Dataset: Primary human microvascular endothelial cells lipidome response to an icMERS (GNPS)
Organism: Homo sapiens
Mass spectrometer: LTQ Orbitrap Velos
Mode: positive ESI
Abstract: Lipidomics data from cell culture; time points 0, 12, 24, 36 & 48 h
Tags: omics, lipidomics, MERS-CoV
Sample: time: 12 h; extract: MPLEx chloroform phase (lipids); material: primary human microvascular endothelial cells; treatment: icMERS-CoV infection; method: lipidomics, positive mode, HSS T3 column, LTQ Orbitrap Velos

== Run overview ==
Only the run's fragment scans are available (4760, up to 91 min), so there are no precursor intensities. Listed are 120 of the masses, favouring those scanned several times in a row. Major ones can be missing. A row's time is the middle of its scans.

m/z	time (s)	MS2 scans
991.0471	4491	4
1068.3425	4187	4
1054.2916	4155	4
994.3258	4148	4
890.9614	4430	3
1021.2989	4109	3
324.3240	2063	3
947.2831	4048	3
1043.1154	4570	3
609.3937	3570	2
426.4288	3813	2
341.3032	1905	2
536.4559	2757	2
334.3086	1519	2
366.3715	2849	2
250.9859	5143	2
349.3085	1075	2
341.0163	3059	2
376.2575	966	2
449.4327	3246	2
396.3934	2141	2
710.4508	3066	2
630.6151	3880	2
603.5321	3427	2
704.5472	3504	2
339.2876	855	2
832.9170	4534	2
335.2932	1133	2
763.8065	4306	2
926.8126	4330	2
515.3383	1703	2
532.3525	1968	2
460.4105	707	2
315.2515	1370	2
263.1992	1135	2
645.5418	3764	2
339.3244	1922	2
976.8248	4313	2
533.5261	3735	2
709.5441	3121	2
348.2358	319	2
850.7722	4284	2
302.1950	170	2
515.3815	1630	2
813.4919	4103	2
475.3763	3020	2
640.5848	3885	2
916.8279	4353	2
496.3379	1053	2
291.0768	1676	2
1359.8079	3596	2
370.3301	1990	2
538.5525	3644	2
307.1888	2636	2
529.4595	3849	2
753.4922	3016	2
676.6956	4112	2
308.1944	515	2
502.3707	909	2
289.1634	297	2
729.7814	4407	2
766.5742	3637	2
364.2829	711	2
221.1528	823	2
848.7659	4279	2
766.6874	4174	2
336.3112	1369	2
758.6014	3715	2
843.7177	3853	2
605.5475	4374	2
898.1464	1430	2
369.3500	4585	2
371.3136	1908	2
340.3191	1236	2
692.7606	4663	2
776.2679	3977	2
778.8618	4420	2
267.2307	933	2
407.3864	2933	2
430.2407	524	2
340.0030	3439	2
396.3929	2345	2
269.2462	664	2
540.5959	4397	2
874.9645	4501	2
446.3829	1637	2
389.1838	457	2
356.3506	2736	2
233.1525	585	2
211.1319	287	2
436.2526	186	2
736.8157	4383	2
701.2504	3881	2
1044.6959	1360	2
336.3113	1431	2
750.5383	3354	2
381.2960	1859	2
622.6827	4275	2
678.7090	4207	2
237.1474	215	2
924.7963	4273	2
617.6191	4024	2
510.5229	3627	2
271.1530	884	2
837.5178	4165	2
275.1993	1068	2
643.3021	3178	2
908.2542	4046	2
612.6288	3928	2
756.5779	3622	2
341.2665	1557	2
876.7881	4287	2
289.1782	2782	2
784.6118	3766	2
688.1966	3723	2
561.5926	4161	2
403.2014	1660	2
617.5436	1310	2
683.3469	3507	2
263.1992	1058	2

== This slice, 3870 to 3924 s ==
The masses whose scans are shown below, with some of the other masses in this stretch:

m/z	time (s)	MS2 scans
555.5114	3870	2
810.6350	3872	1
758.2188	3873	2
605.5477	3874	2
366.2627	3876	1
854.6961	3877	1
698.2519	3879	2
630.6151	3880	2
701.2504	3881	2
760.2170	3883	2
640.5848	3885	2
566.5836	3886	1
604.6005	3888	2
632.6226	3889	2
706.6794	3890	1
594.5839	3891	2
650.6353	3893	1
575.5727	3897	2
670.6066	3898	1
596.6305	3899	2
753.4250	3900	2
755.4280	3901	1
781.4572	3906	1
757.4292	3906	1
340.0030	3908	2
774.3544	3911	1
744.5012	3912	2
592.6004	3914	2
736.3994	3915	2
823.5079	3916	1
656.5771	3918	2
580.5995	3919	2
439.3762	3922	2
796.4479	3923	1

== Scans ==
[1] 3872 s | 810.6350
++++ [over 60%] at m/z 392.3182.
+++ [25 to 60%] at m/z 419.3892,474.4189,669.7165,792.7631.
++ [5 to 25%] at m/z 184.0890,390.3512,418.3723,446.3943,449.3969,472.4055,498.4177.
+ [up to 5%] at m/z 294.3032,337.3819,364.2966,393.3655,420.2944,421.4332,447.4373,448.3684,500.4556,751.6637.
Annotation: Ion formula probably C47H89NO7P+. Estimated probability 0.78. Class: Glycerophospholipids. A better scan would help confirm this.
Peaks: 419.3892 C28H51O2+ | 449.3969 C29H53O3+

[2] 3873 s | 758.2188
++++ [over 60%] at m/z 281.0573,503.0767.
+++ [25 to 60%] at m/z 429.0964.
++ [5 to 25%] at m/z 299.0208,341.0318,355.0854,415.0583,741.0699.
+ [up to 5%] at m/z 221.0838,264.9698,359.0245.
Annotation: Reads as siloxane background ion. A better scan would help confirm this. Estimated probability 0.93.

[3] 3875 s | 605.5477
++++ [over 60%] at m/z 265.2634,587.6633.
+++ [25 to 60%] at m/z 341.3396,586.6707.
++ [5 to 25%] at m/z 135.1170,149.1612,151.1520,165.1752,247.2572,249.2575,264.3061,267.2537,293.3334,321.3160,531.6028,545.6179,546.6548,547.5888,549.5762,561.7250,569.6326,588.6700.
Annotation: Ion formula probably C39H73O4+.

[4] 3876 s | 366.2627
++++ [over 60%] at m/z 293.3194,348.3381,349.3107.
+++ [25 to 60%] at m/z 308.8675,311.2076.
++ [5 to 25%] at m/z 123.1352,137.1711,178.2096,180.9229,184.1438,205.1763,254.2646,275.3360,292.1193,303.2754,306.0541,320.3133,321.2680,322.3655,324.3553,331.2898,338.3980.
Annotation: Ion formula probably C21H36NO4+. A better scan would help confirm this.

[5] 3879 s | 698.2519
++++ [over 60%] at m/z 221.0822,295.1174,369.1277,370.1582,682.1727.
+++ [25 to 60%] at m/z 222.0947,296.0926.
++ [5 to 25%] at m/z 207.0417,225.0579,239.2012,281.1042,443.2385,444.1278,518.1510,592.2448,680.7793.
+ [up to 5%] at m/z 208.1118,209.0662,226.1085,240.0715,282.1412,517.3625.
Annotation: Reads as siloxane background ion. A better scan would help confirm this. Estimated probability 0.93.

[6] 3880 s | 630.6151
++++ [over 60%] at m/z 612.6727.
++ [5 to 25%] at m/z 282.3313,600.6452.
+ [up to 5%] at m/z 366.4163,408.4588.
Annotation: Ion formula C42H80NO2+; adduct and structure open. A better scan would help confirm this. Much of the strong signal is not assigned to this ion.

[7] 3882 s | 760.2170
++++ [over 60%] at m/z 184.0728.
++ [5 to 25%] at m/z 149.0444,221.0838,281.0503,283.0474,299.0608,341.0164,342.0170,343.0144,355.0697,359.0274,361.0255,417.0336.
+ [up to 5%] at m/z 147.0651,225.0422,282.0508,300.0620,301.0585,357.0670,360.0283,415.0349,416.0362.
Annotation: Reads as siloxane background ion. Estimated probability 0.95.

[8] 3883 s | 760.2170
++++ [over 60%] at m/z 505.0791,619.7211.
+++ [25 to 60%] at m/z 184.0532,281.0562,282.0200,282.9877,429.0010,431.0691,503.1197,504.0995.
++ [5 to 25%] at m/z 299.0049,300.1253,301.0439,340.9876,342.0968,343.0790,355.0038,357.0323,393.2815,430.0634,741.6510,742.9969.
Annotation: Reads as siloxane background ion. A better scan would help confirm this. Estimated probability 0.93.

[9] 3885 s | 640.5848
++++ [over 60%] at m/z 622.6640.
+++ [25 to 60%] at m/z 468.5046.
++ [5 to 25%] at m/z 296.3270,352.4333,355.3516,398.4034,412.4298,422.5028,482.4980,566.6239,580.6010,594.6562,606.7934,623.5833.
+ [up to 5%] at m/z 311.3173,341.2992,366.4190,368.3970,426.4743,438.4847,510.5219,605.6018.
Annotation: Ion formula probably C39H78NO5+. Much of the strong signal is not assigned to this ion.

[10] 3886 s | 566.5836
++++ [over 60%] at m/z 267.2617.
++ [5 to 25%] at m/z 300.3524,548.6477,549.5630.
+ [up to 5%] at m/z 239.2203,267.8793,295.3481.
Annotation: Ion formula probably C37H76NO2+. Much of the strong signal is not assigned to this ion.

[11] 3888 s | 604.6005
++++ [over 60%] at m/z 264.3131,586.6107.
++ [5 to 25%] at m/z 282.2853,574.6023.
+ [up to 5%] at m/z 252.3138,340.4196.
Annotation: Ion formula C40H78NO2+; adduct and structure open. A better scan would help confirm this. Much of the strong signal is not assigned to this ion.

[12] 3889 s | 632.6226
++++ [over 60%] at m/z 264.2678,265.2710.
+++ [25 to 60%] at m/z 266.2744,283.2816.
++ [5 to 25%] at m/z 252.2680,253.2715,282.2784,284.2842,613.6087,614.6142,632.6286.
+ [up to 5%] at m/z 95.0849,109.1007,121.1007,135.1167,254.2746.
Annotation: Ion formula probably C42H80NO2+. What was isolated is the M+2 isotope of that ion.

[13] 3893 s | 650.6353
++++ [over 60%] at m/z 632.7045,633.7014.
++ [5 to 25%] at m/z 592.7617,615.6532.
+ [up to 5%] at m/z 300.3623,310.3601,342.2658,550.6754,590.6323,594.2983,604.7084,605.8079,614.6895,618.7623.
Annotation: Reads as inorganic or metal-containing ion. Estimated probability 0.65.

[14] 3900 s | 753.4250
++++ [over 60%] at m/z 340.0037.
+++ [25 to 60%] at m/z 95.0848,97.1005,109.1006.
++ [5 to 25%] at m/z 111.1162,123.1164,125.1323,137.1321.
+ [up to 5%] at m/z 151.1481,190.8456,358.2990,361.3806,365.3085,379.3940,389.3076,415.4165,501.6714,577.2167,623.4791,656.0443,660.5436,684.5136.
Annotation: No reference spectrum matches. No formula scored well. By mass alone: 137.1321 C10H17+, 125.1323 C9H17+, 123.1164 C9H15+, 111.1162 C8H15+, 109.1006 C8H13+, 97.1005 C7H13+, 95.0848 C7H11+.

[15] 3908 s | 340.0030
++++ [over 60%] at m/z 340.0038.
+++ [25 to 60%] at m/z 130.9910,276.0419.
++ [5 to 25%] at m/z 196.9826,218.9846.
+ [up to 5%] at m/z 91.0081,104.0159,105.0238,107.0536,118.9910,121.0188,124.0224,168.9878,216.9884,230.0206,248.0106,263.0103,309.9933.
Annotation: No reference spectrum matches. Formula candidates: C12H10N3O5S2+, score 0.09.

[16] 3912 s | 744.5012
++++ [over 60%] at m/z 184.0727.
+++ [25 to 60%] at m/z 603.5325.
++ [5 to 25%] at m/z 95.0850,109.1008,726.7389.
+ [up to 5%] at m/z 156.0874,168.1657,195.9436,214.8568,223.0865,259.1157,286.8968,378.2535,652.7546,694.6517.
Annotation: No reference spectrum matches. No formula scored well. By mass alone: 109.1008 C8H13+, 95.0850 C7H11+.

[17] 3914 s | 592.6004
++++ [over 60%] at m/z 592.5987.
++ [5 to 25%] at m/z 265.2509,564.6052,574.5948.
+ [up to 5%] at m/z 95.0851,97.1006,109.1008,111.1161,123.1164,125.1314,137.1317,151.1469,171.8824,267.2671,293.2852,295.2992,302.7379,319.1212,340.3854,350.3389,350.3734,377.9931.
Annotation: Ion C39H78NO2+, likely [M+H]+ of C39H77NO2; structure open. Estimated probability 0.72.
Peaks: 95.0851 C7H11+ | 97.1006 C7H13+ | 109.1008 C8H13+ | 111.1161 C8H15+ | 123.1164 C9H15+ | 125.1314 C9H17+ | 137.1317 C10H17+ | 151.1469 C11H19+ | 265.2509 C18H33O+ | 267.2671 C18H35O+ | 295.2992 C20H39O+ | 350.3389 C23H44NO+ | 564.6052 C38H78NO+ | 592.5987 C39H78NO2+ (precursor)

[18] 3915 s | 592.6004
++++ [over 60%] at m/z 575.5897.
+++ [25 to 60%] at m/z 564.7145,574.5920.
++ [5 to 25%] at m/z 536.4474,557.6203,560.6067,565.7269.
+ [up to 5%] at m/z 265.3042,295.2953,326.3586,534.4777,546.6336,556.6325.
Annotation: Ion formula probably C39H78NO2+.

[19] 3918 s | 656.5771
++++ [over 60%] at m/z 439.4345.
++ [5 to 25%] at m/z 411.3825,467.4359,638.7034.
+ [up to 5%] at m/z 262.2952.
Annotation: Ion formula probably C39H78NO6+. A better scan would help confirm this. Estimated probability 0.70.
Peaks: 411.3825 C26H51O3+

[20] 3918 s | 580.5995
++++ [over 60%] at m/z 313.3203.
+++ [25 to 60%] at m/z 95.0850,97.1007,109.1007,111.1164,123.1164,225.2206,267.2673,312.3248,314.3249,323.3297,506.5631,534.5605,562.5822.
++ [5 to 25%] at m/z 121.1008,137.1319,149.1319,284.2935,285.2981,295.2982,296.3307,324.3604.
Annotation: Ion formula probably C38H78NO2+. A better scan would help confirm this. Estimated probability 0.78.
Peaks: 95.0850 C7H11+ | 97.1007 C7H13+ | 109.1007 C8H13+ | 111.1164 C8H15+ | 121.1008 C9H13+ | 123.1164 C9H15+ | 137.1319 C10H17+ | 149.1319 C11H17+ | 225.2206 C15H29O+ | 267.2673 C18H35O+ | 284.2935 C18H38NO+ | 295.2982 C20H39O+ | 296.3307 C20H42N+ | 312.3248 C20H42NO+ | 323.3297 C22H43O+ | 324.3604 C22H46N+ | 506.5631 C35H72N+ | 534.5605 C36H72NO+

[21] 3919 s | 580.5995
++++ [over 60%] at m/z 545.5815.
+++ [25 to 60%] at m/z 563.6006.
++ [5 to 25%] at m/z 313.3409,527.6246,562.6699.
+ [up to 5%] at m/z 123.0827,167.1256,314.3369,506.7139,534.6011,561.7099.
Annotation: Ion formula probably C38H78NO2+. A better scan would help confirm this. Much of the strong signal is not assigned to this ion.

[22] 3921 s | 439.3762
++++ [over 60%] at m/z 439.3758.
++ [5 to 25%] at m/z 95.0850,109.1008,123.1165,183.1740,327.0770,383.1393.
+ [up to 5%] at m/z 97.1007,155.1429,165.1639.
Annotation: Ion formula probably C27H51O4+. Estimated probability 0.80.
Peaks: 95.0850 C7H11+ | 97.1007 C7H13+ | 109.1008 C8H13+ | 123.1165 C9H15+ | 155.1429 C10H19O+ | 165.1639 C12H21+ | 183.1740 C12H23O+ | 439.3758 C27H51O4+ (precursor)

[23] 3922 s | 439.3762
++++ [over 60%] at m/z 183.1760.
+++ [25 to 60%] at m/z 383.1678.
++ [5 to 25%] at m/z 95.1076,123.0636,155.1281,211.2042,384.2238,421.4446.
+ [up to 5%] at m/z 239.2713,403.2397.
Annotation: Ion formula probably C27H51O4+.

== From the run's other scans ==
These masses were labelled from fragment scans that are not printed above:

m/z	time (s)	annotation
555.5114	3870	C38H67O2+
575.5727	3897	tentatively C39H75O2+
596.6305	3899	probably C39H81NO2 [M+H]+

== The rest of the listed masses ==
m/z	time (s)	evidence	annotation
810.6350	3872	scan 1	tentatively C47H89NO7P+
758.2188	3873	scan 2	probably a siloxane background ion
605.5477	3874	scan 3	tentatively C39H73O4+
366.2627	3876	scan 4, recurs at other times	tentatively C21H36NO4+ (perhaps background, or a peak's tail)
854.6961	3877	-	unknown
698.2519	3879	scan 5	probably a siloxane background ion
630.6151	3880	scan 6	probably C42H80NO2+ (the spectrum may be mixed)
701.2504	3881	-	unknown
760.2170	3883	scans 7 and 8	probably a siloxane background ion
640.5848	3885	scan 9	tentatively C39H78NO5+ (the spectrum may be mixed)
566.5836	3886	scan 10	tentatively C37H76NO2+ (the spectrum may be mixed)
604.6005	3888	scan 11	probably C40H78NO2+ (the spectrum may be mixed)
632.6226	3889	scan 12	perhaps an isotope peak of C42H80NO2+
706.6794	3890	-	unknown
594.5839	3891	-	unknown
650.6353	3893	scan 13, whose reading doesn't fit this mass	unknown
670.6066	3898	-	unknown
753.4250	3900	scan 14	unknown
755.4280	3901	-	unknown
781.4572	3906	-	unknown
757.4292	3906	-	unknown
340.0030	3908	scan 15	unknown
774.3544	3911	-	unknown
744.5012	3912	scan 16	unknown
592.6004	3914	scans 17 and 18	probably C39H77NO2 [M+H]+
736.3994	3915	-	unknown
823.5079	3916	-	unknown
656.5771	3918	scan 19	tentatively C39H78NO6+
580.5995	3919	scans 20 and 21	tentatively C38H78NO2+
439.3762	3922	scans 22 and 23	tentatively C27H51O4+
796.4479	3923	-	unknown